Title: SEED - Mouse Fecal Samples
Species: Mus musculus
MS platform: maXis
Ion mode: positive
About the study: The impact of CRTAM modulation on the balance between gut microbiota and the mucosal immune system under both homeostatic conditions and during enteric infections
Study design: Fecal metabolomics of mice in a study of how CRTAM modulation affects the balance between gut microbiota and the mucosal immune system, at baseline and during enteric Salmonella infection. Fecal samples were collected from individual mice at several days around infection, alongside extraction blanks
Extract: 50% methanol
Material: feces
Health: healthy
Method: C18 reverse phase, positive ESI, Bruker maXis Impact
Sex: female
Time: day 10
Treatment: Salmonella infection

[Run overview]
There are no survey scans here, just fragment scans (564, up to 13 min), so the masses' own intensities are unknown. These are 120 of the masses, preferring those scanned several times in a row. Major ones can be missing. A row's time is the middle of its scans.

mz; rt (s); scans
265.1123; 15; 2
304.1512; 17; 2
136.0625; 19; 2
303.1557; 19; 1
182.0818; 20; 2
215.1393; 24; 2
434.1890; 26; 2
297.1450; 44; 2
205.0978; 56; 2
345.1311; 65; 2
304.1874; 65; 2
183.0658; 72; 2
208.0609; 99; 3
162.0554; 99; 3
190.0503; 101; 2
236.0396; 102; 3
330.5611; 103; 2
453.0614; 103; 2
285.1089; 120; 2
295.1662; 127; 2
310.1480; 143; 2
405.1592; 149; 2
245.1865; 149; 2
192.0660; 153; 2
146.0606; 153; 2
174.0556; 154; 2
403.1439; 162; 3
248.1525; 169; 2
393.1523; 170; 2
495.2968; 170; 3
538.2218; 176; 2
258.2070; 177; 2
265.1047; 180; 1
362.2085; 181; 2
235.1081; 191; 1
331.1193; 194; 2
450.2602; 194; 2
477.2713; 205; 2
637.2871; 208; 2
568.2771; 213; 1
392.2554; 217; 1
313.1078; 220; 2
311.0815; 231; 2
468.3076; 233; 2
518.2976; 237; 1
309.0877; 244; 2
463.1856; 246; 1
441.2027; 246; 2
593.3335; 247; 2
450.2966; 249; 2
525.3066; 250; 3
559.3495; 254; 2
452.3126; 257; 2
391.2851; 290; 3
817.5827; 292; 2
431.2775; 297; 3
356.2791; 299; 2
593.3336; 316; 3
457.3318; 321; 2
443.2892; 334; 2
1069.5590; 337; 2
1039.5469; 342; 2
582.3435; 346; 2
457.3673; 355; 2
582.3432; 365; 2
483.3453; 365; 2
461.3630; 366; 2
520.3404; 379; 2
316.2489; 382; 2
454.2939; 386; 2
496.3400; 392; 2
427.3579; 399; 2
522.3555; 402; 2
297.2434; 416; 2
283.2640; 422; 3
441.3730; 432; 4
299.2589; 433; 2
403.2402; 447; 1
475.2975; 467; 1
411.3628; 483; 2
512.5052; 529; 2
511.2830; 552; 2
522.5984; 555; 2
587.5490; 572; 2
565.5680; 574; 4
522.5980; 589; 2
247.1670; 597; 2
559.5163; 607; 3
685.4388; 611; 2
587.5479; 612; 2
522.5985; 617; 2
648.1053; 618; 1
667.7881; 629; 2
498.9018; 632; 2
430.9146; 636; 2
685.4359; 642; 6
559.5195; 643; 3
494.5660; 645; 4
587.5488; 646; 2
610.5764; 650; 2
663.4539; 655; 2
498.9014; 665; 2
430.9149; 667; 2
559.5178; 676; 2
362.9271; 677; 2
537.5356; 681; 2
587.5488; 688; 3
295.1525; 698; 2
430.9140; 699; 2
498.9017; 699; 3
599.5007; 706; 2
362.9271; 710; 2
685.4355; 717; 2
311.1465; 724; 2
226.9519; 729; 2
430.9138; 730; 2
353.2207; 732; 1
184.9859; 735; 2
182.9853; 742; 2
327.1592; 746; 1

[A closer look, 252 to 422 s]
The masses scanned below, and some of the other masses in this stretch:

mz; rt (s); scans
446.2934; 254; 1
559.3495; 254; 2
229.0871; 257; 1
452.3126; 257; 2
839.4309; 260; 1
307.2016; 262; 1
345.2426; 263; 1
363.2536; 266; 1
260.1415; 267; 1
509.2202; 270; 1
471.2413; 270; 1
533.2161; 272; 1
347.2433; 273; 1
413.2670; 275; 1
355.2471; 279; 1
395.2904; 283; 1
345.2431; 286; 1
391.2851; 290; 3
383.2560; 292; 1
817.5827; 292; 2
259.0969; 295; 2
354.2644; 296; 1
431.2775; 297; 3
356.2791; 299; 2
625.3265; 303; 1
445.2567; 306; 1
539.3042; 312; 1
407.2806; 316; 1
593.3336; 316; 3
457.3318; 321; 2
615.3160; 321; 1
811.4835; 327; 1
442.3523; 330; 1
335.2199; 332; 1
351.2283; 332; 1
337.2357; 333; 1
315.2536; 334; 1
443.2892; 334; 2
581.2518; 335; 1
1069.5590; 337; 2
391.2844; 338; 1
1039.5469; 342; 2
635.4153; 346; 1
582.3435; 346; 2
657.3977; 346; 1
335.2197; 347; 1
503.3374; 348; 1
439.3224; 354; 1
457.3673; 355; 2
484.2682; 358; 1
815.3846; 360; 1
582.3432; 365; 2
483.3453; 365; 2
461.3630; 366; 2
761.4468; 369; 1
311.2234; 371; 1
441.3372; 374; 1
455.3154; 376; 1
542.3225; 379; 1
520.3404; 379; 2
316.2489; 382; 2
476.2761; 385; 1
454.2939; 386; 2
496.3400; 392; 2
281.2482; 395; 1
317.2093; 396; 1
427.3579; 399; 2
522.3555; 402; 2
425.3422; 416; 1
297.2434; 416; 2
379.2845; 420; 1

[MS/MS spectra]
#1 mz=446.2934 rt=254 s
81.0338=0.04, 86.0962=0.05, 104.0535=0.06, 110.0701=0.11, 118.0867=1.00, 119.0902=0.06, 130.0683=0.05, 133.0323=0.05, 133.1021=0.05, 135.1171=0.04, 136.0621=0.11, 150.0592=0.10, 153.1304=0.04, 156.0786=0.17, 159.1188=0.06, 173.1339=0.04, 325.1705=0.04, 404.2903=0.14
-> Small ions: 118.0867 C5H12NO2+. Tentative formulas, best first: C23H44NO5S+, score 0.08.

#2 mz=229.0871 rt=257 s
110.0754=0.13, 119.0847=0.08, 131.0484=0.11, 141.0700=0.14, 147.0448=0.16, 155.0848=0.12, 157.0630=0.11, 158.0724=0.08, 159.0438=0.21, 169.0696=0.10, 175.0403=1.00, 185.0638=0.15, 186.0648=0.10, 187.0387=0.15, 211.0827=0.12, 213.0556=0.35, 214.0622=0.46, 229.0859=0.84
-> Tentative formulas, best first: C14H13O3+, score 0.58. Assuming C14H13O3+: peaks explained: 213.0556 C13H9O3+, 187.0387 C11H7O3+, 175.0403 C10H7O3+, 159.0438 C10H7O2+, 147.0448 C9H7O2+, 141.0700 C11H9+.

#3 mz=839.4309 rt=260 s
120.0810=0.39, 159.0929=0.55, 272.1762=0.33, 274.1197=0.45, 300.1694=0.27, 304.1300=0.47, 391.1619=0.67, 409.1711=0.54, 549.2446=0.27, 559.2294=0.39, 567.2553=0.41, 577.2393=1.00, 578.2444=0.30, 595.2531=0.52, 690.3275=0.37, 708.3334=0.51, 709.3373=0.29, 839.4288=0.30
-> Small ions: 159.0929 C10H11N2+, 120.0810 C8H10N+. Commonly read as 159.0929 (tryptophan immonium), 120.0810 (phenylalanine immonium), though other structures fit.

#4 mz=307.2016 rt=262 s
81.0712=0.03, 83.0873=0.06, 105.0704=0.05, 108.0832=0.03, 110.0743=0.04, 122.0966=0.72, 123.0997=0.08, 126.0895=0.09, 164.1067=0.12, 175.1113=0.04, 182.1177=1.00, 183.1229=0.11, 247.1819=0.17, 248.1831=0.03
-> Best ion formula, uncertain: C17H27N2O3+.
Annotated peaks:
- 105.0704 C8H9+
- 122.0966 C8H12N+ (loss of C9H15NO3)
- 164.1067 C10H14NO+ (loss of C7H13NO2)
- 182.1177 C10H16NO2+ (loss of C7H11NO)
- 247.1819 C15H23N2O+ (loss of C2H4O2)

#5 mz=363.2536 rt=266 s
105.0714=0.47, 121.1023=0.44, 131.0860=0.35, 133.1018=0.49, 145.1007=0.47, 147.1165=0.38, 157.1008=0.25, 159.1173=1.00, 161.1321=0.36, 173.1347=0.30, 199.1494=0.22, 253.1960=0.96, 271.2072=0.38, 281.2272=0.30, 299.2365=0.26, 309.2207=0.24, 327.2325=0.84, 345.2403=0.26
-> C22H35O4+; most likely C22H34O4 as [M+H]+. No structure assigned.
Candidates, with the chance of each:
- Dinorhyocholic acid, CC(C(=O)O)C1CCC2C3C(O)C(O)C4CC(O)CCC4(C)C3CCC12C as [M+H-H2O]+ 0.12
- CC1C(=O)OC2CC3C4CCC5CC(O)C(O)CC5(C)C4CCC3(C)C21 as [M+H]+ 0.09
- CC(C(=O)O)C1CCC2C3CCC4CC(O)CCC4(C)C3C(=O)CC12C as [M+H]+ 0.08
- Dinoravicholic acid, CC(C(=O)O)C1C(O)CC2C3C(O)CC4CC(O)CCC4(C)C3CCC21C as [M+H-H2O]+ 0.07
- something else 0.64
Annotated peaks:
- 121.1023 C9H13+
- 131.0860 C10H11+
- 133.1018 C10H13+
- 147.1165 C11H15+
- 159.1173 C12H15+
- 199.1494 C15H19+ (loss of C7H16O4)
- 253.1960 C19H25+
- 271.2072 C19H27O+ (loss of C3H8O3)
- 281.2272 C21H29+
- 327.2325 C22H31O2+ (loss of 2 H2O)

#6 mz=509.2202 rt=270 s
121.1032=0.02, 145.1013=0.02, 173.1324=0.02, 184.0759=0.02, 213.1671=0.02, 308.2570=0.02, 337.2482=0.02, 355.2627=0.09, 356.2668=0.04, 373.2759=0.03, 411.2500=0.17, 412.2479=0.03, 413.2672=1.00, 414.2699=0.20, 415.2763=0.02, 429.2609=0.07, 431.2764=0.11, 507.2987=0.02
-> C24H38NaO8S+; most likely C24H38O8S as [M+Na]+. No structure assigned. A better scan would help confirm this.
Candidates for C24H38O8S [M+Na]+, with the chance of each:
- CC(CCC(=O)O)C1CCC2C3C(O)CC4CC(OS(=O)(=O)O)CCC4(C)C3CC(=O)C12C (in silico) 0.10
- CC(CCC(=O)O)C1CCC2C3C(OS(=O)(=O)O)CC4CC(=O)CCC4(C)C3CC(O)C12C 0.10
- something else 0.80
Annotated peaks:
- 355.2627 C22H36NaO2+ (loss of C2H2O6S)
- 413.2672 C24H38NaO4+ (loss of O4S)
- 429.2609 C24H38NaO5+ (loss of SO3)

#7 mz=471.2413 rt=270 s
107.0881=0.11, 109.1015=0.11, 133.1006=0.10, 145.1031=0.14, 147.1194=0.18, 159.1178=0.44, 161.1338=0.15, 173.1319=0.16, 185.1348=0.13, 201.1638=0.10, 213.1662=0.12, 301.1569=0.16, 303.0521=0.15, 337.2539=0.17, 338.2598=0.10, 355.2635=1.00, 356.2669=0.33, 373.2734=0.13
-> Best ion formula, uncertain: C24H39O7S+. A better scan would help confirm this.

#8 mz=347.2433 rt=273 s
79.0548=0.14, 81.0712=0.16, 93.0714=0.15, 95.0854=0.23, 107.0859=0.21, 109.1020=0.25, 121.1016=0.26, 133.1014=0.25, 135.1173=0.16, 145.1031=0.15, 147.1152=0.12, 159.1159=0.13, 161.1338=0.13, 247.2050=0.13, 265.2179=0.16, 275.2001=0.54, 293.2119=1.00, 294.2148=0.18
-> C18H35O6+; most likely C18H34O6 as [M+H]+. No structure assigned.
Annotated peaks:
- 79.0548 C6H7+
- 81.0712 C6H9+
- 95.0854 C7H11+
- 107.0859 C8H11+
- 109.1020 C8H13+
- 121.1016 C9H13+
- 133.1014 C10H13+
- 135.1173 C10H15+
- 161.1338 C12H17+
- 265.2179 C17H29O2+
- 293.2119 C18H29O3+ (loss of 3 H2O)

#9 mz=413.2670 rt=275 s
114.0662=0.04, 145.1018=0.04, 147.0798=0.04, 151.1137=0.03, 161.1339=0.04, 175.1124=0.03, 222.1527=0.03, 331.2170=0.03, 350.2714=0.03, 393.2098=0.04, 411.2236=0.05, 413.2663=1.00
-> Composition C24H38NaO4+; not identified further. A better scan would help confirm this.

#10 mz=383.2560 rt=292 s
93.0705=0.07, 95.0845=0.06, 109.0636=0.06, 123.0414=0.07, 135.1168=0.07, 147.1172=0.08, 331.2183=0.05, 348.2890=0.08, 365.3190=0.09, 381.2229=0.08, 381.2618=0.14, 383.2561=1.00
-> Best ion formula, uncertain: C23H36NaO3+.

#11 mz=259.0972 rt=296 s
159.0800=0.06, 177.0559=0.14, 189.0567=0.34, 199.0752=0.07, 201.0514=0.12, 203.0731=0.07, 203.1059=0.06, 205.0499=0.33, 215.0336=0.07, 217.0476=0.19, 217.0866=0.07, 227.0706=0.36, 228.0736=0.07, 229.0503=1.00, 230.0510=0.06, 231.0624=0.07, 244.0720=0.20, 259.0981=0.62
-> Best ion formula, uncertain: C15H15O4+. This spectrum alone may not be enough to confirm it.
Annotated peaks:
- 177.0559 C10H9O3+ (loss of C5H6O)
- 199.0752 C13H11O2+ (loss of C2H4O2)
- 205.0499 C11H9O4+ (loss of C4H6)
- 217.0866 C13H13O3+ (loss of C2H2O)
- 227.0706 C14H11O3+ (loss of CH4O)
- 229.0503 C13H9O4+ (loss of C2H6)
- 259.0981 C15H15O4+ precursor

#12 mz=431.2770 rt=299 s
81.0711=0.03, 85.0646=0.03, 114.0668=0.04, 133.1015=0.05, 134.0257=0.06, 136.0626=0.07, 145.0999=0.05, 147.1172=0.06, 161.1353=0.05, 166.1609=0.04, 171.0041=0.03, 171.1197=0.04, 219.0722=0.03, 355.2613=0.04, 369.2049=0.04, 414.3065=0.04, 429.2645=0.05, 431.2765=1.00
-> Composition C24H40NaO5+; not identified further. A better scan would help confirm this.

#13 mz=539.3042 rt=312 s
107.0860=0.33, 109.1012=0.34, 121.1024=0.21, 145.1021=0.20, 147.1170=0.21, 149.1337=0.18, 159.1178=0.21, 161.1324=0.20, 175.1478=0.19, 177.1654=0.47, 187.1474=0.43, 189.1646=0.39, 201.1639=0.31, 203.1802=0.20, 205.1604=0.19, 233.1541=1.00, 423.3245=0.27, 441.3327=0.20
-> Small ions: 161.1324 C12H17+, 159.1178 C12H15+, 149.1337 C11H17+, 147.1170 C11H15+, 145.1021 C11H13+, 121.1024 C9H13+, 109.1012 C8H13+, 107.0860 C8H11+.

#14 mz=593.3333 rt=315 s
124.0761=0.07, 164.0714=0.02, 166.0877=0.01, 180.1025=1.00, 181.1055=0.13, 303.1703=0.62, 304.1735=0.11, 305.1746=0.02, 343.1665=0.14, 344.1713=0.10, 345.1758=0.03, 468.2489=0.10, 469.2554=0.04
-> [M+H]+ of C33H44N4O6; best candidate, uncertain: Urobilinogen, CCC1=C(C)C(Cc2[nH]c(Cc3[nH]c(CC4NC(=O)C(C)=C4CC)c(C)c3CCC(=O)O)c(CCC(=O)O)c2C)NC1=O.
Candidates for C33H44N4O6 [M+H]+, with the chance of each:
- Urobilinogen, CCC1=C(C)C(Cc2[nH]c(Cc3[nH]c(CC4NC(=O)C(C)=C4CC)c(C)c3CCC(=O)O)c(CCC(=O)O)c2C)NC1=O 0.69
- CCC1=C(C)C(Cc2[nH]c(Cc3[nH]c(CC4NC(=O)C(CC)=C4C)c(C)c3CCC(=O)O)c(CCC(=O)O)c2C)NC1=O 0.06
- something else 0.25
Annotated peaks:
- 124.0761 C7H10NO+
- 180.1025 C10H14NO2+
- 303.1703 C17H23N2O3+
- 343.1665 C19H23N2O4+
- 468.2489 C26H34N3O5+ (loss of C7H11NO)

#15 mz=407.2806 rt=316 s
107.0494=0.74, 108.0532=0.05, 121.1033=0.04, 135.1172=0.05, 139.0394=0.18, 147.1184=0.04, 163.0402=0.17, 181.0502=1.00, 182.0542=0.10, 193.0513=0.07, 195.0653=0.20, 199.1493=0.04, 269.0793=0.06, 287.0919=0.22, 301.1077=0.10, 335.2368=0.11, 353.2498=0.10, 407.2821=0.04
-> Best ion formula, uncertain: C24H39O5+.
Annotated peaks:
- 107.0494 C7H7O+
- 135.1172 C10H15+
- 139.0394 C7H7O3+
- 163.0402 C9H7O3+
- 181.0502 C9H9O4+
- 195.0653 C10H11O4+
- 199.1493 C15H19+
- 335.2368 C24H31O+
- 353.2498 C24H33O2+ (loss of 3 H2O)
- 407.2821 C24H39O5+ precursor

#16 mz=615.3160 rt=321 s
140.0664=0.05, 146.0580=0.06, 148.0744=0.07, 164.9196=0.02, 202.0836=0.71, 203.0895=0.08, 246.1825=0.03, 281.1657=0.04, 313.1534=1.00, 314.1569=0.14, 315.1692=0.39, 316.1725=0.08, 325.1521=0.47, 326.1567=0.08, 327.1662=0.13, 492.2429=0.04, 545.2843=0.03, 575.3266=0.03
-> Appears at about the same time as scan 14, and together they fit one molecule, C33H44N4O6, as [M+H]+ there and [M+Na]+ here. [M+Na]+ of C33H44N4O6; best candidate, uncertain: Urobilinogen, CCC1=C(C)C(Cc2[nH]c(Cc3[nH]c(CC4NC(=O)C(C)=C4CC)c(C)c3CCC(=O)O)c(CCC(=O)O)c2C)NC1=O.
Candidates for C33H44N4O6 [M+Na]+, with the chance of each:
- Urobilinogen, CCC1=C(C)C(Cc2[nH]c(Cc3[nH]c(CC4NC(=O)C(C)=C4CC)c(C)c3CCC(=O)O)c(CCC(=O)O)c2C)NC1=O 0.56
- CCC1=C(C)C(Cc2[nH]c(Cc3[nH]c(CC4NC(=O)C(CC)=C4C)c(C)c3CCC(=O)O)c(CCC(=O)O)c2C)NC1=O 0.16
- something else 0.28
Annotated peaks:
- 146.0580 C7H9NNaO+
- 148.0744 C7H11NNaO+
- 281.1657 C18H21N2O+
- 313.1534 C16H22N2NaO3+
- 315.1692 C16H24N2NaO3+

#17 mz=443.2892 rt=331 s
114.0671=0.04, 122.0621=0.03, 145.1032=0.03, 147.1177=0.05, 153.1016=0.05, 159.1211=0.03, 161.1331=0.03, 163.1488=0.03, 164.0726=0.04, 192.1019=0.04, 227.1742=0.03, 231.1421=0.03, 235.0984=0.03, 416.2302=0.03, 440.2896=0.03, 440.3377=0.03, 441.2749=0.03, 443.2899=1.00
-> Best ion formula, uncertain: C24H40N2NaO4+. This ion alone may not settle the call.

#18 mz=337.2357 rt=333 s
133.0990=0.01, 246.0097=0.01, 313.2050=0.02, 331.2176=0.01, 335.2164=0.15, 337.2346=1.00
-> Composition C18H34NaO4+; not identified further. A better scan would help confirm this.

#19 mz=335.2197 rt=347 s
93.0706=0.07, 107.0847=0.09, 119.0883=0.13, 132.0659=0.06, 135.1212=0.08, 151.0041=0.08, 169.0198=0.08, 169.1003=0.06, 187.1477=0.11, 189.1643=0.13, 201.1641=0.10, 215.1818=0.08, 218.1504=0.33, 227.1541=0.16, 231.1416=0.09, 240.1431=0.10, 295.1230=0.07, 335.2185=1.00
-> Small ions: 132.0659 C5H10NO3+, 93.0706 C7H9+.

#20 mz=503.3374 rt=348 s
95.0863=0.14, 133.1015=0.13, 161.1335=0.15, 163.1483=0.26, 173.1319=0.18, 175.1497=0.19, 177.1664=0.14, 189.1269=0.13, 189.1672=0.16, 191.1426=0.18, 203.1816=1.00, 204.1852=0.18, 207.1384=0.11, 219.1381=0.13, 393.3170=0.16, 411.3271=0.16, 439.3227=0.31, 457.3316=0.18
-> Composition C30H47O6+; not identified further.
Annotated peaks:
- 95.0863 C7H11+
- 133.1015 C10H13+
- 161.1335 C12H17+
- 163.1483 C12H19+
- 175.1497 C13H19+
- 207.1384 C13H19O2+
- 219.1381 C14H19O2+
- 393.3170 C28H41O+ (loss of C2H6O5)
- 411.3271 C28H43O2+ (loss of C2H4O4)
- 439.3227 C29H43O3+ (loss of CH2O2 + H2O)
- 457.3316 C29H45O4+ (loss of CH2O2)

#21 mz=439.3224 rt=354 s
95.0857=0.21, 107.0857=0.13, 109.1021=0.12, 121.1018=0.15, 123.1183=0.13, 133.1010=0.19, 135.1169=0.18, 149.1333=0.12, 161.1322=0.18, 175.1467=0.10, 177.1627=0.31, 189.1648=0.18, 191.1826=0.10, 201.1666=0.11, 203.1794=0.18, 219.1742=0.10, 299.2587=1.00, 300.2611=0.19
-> Best ion formula, uncertain: C29H43O3+.
Annotated peaks:
- 95.0857 C7H11+
- 107.0857 C8H11+
- 109.1021 C8H13+
- 121.1018 C9H13+
- 133.1010 C10H13+
- 135.1169 C10H15+
- 149.1333 C11H17+
- 161.1322 C12H17+
- 189.1648 C14H21+
- 203.1794 C15H23+
- 219.1742 C15H23O+
- 299.2587 C18H35O3+ (loss of C11H8)

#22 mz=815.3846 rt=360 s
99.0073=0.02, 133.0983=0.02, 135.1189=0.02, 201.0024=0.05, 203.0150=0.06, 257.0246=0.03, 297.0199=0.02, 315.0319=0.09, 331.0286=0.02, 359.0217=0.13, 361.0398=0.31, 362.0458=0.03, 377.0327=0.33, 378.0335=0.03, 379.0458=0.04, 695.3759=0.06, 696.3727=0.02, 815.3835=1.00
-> Tentatively Betavulgaroside II, CC1(C)CCC2(C(=O)O)CCC3(C)C(=CCC4C5(C)CCC(OC6OC(C(=O)O)C7OC(O)(C(=O)O)C(OCC(=O)O)OC7C6O)C(C)(C)C5CCC43C)C2C1 or a related isomer (C41H60O15, [M+Na]+).
Annotated peaks:
- 99.0073 C4H3O3+
- 331.0286 C10H12NaO11+
- 361.0398 C11H14NaO12+
- 377.0327 C11H14NaO13+
- 379.0458 C20H11O8+
- 815.3835 C41H60NaO15+ precursor

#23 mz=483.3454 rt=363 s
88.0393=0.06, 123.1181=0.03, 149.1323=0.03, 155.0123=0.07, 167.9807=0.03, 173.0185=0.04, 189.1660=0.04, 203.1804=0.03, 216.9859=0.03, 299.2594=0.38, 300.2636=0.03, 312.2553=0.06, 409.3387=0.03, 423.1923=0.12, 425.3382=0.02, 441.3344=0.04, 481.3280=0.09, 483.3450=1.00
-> C29H48NaO4+; most likely C29H48O4 as [M+Na]+. No structure assigned. This ion alone may not settle the call.
Annotated peaks:
- 123.1181 C9H15+
- 149.1323 C11H17+
- 203.1804 C15H23+
- 299.2594 C18H35O3+ (loss of C11H13NaO)
- 441.3344 C27H46NaO3+ (loss of C2H2O)
- 483.3450 C29H48NaO4+ precursor

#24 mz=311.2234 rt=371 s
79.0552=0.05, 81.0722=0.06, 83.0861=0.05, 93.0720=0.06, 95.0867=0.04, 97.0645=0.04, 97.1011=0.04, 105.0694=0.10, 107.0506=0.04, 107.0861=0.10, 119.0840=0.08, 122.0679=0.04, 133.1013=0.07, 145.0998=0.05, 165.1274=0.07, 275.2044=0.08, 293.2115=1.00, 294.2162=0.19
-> C18H31O4+; most likely C18H30O4 as [M+H]+. No structure assigned.
Annotated peaks:
- 79.0552 C6H7+
- 83.0861 C6H11+
- 95.0867 C7H11+
- 97.1011 C7H13+
- 105.0694 C8H9+
- 107.0861 C8H11+
- 133.1013 C10H13+ (loss of C8H18O4)
- 165.1274 C11H17O+ (loss of C7H14O3)
- 293.2115 C18H29O3+ (loss of H2O)

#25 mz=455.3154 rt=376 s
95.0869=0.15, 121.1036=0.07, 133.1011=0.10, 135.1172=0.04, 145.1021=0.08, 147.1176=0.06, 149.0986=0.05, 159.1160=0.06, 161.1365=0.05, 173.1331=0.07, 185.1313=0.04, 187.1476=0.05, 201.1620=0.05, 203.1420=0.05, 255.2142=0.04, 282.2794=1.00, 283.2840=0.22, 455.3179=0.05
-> Best ion formula, uncertain: C29H43O4+. This ion alone may not settle the call. Much of the strong signal is not assigned to this ion.

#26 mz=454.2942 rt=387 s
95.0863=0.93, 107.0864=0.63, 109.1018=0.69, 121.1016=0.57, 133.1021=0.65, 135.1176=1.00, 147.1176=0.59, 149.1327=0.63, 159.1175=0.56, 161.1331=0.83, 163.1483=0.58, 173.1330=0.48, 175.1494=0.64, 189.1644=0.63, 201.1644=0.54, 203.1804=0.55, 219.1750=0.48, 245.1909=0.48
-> Probably LPE 16:0, C21H44NO7P, as [M+H]+. A better scan would help confirm this.
Annotated peaks:
- 95.0863 C7H11+
- 107.0864 C8H11+
- 109.1018 C8H13+
- 121.1016 C9H13+
- 133.1021 C10H13+
- 135.1176 C10H15+
- 147.1176 C11H15+
- 149.1327 C11H17+
- 159.1175 C12H15+
- 161.1331 C12H17+
- 163.1483 C12H19+
- 173.1330 C13H17+
- 175.1494 C13H19+
- 189.1644 C14H21+
- 201.1644 C15H21+
- 203.1804 C15H23+
- 219.1750 C15H23O+
- 245.1909 C17H25O+

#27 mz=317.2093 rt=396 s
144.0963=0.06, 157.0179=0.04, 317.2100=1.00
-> Best ion formula, uncertain: C18H30NaO3+. A better scan would help confirm this.

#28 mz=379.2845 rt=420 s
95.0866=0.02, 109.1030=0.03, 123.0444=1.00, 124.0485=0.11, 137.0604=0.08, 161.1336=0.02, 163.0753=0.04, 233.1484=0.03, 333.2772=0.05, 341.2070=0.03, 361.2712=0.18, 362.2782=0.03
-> C23H39O4+; most likely C23H38O4 as [M+H]+. No structure assigned.
Candidates for C23H38O4 [M+H]+, with the chance of each:
- 17-(3,5-dihydroxyphenyl)heptadecanoic acid, O=C(O)CCCCCCCCCCCCCCCCc1cc(O)cc(O)c1 (in silico) 0.13
- CC(CCCCCCCCCCCCCCc1cc(O)cc(O)c1)C(=O)O (in silico) 0.03
- something else 0.84
Annotated peaks:
- 123.0444 C7H7O2+
- 137.0604 C8H9O2+

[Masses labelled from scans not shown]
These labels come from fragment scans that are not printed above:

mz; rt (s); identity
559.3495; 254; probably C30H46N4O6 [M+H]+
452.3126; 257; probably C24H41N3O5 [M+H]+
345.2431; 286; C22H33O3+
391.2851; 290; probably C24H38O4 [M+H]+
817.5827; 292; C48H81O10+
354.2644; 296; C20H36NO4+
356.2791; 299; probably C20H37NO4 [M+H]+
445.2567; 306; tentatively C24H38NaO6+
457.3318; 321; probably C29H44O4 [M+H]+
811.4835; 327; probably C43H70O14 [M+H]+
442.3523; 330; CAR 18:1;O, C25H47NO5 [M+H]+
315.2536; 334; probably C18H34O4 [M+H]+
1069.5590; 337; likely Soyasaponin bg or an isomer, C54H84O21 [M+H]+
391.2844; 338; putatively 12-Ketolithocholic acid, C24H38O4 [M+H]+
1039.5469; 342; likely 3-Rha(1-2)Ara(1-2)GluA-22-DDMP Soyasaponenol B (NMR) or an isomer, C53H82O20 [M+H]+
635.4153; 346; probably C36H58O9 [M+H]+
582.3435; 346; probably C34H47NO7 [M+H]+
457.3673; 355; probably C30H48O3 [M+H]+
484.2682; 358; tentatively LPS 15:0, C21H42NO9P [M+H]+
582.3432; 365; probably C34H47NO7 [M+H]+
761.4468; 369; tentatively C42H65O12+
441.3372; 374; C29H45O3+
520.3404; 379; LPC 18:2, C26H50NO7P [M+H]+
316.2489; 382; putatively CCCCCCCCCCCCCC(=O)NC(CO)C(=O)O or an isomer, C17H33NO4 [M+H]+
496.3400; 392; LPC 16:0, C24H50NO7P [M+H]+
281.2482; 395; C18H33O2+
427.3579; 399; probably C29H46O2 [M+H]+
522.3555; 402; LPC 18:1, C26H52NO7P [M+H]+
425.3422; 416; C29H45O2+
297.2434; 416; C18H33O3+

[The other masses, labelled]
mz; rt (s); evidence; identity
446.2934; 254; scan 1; unknown
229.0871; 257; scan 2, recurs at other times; unknown (perhaps background, or a peak's tail)
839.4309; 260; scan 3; unknown
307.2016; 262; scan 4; tentatively C17H27N2O3+
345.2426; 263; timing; probably [M+H-H2O]+ of the molecule that gives 363.2536 (C22H34O4)
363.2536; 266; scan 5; probably C22H34O4 [M+H]+
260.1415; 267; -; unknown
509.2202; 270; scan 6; probably C24H38O8S [M+Na]+
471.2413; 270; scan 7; tentatively C24H39O7S+
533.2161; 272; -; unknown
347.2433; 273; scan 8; probably C18H34O6 [M+H]+
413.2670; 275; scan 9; probably C24H38NaO4+
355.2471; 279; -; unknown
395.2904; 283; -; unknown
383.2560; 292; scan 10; tentatively C23H36NaO3+
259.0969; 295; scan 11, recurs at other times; tentatively C15H15O4+ (perhaps background, or a peak's tail)
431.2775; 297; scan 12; probably C24H40NaO5+
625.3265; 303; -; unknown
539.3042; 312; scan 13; unknown
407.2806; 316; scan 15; tentatively C24H39O5+
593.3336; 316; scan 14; tentatively Urobilinogen, C33H44N4O6 [M+H]+
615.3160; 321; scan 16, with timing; probably [M+Na]+ of the molecule that gives 593.3336 (tentatively Urobilinogen)
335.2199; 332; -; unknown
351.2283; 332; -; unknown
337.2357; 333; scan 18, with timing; probably [M+Na]+ of the molecule that gives 315.2536 (C18H34O4)
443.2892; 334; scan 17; tentatively C24H40N2NaO4+
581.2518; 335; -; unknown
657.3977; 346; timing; probably [M+Na]+ of the molecule that gives 635.4153 (C36H58O9)
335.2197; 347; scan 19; unknown
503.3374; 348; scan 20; C30H47O6+
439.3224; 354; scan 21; tentatively C29H43O3+
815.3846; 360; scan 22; tentatively Betavulgaroside II or an isomer, C41H60O15 [M+Na]+
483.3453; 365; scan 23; probably C29H48O4 [M+Na]+
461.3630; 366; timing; probably [M+H]+ of the molecule that gives 483.3453 (C29H48O4)
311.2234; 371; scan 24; probably C18H30O4 [M+H]+
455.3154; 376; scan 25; tentatively C29H43O4+ (the spectrum may be mixed)
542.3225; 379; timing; probably [M+Na]+ of the molecule that gives 520.3404 (LPC 18:2)
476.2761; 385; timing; probably [M+Na]+ of the molecule that gives 454.2939 (likely LPE 16:0)
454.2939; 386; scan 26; likely LPE 16:0, C21H44NO7P [M+H]+
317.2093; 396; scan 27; tentatively C18H30NaO3+
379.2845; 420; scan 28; probably C23H38O4 [M+H]+

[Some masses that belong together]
- At 266 s, 2 masses probably come from one molecule, C22H34O4: 363.2536 [M+H]+ and 345.2426 [M+H-H2O]+.
- At 316 s, 2 masses probably come from one molecule, tentatively Urobilinogen (C33H44N4O6): 593.3336 [M+H]+ and 615.3160 [M+Na]+.
- At 334 s, 2 masses probably come from one molecule, C18H34O4: 315.2536 [M+H]+ and 337.2357 [M+Na]+.
- At 346 s, 2 masses probably come from one molecule, C36H58O9: 635.4153 [M+H]+ and 657.3977 [M+Na]+.
- At 365 s, 2 masses probably come from one molecule, C29H48O4: 483.3453 [M+Na]+ and 461.3630 [M+H]+.
- At 379 s, 2 masses probably come from one molecule, LPC 18:2 (C26H50NO7P): 520.3404 [M+H]+ and 542.3225 [M+Na]+.
- At 386 s, 2 masses probably come from one molecule, likely LPE 16:0 (C21H44NO7P): 454.2939 [M+H]+ and 476.2761 [M+Na]+.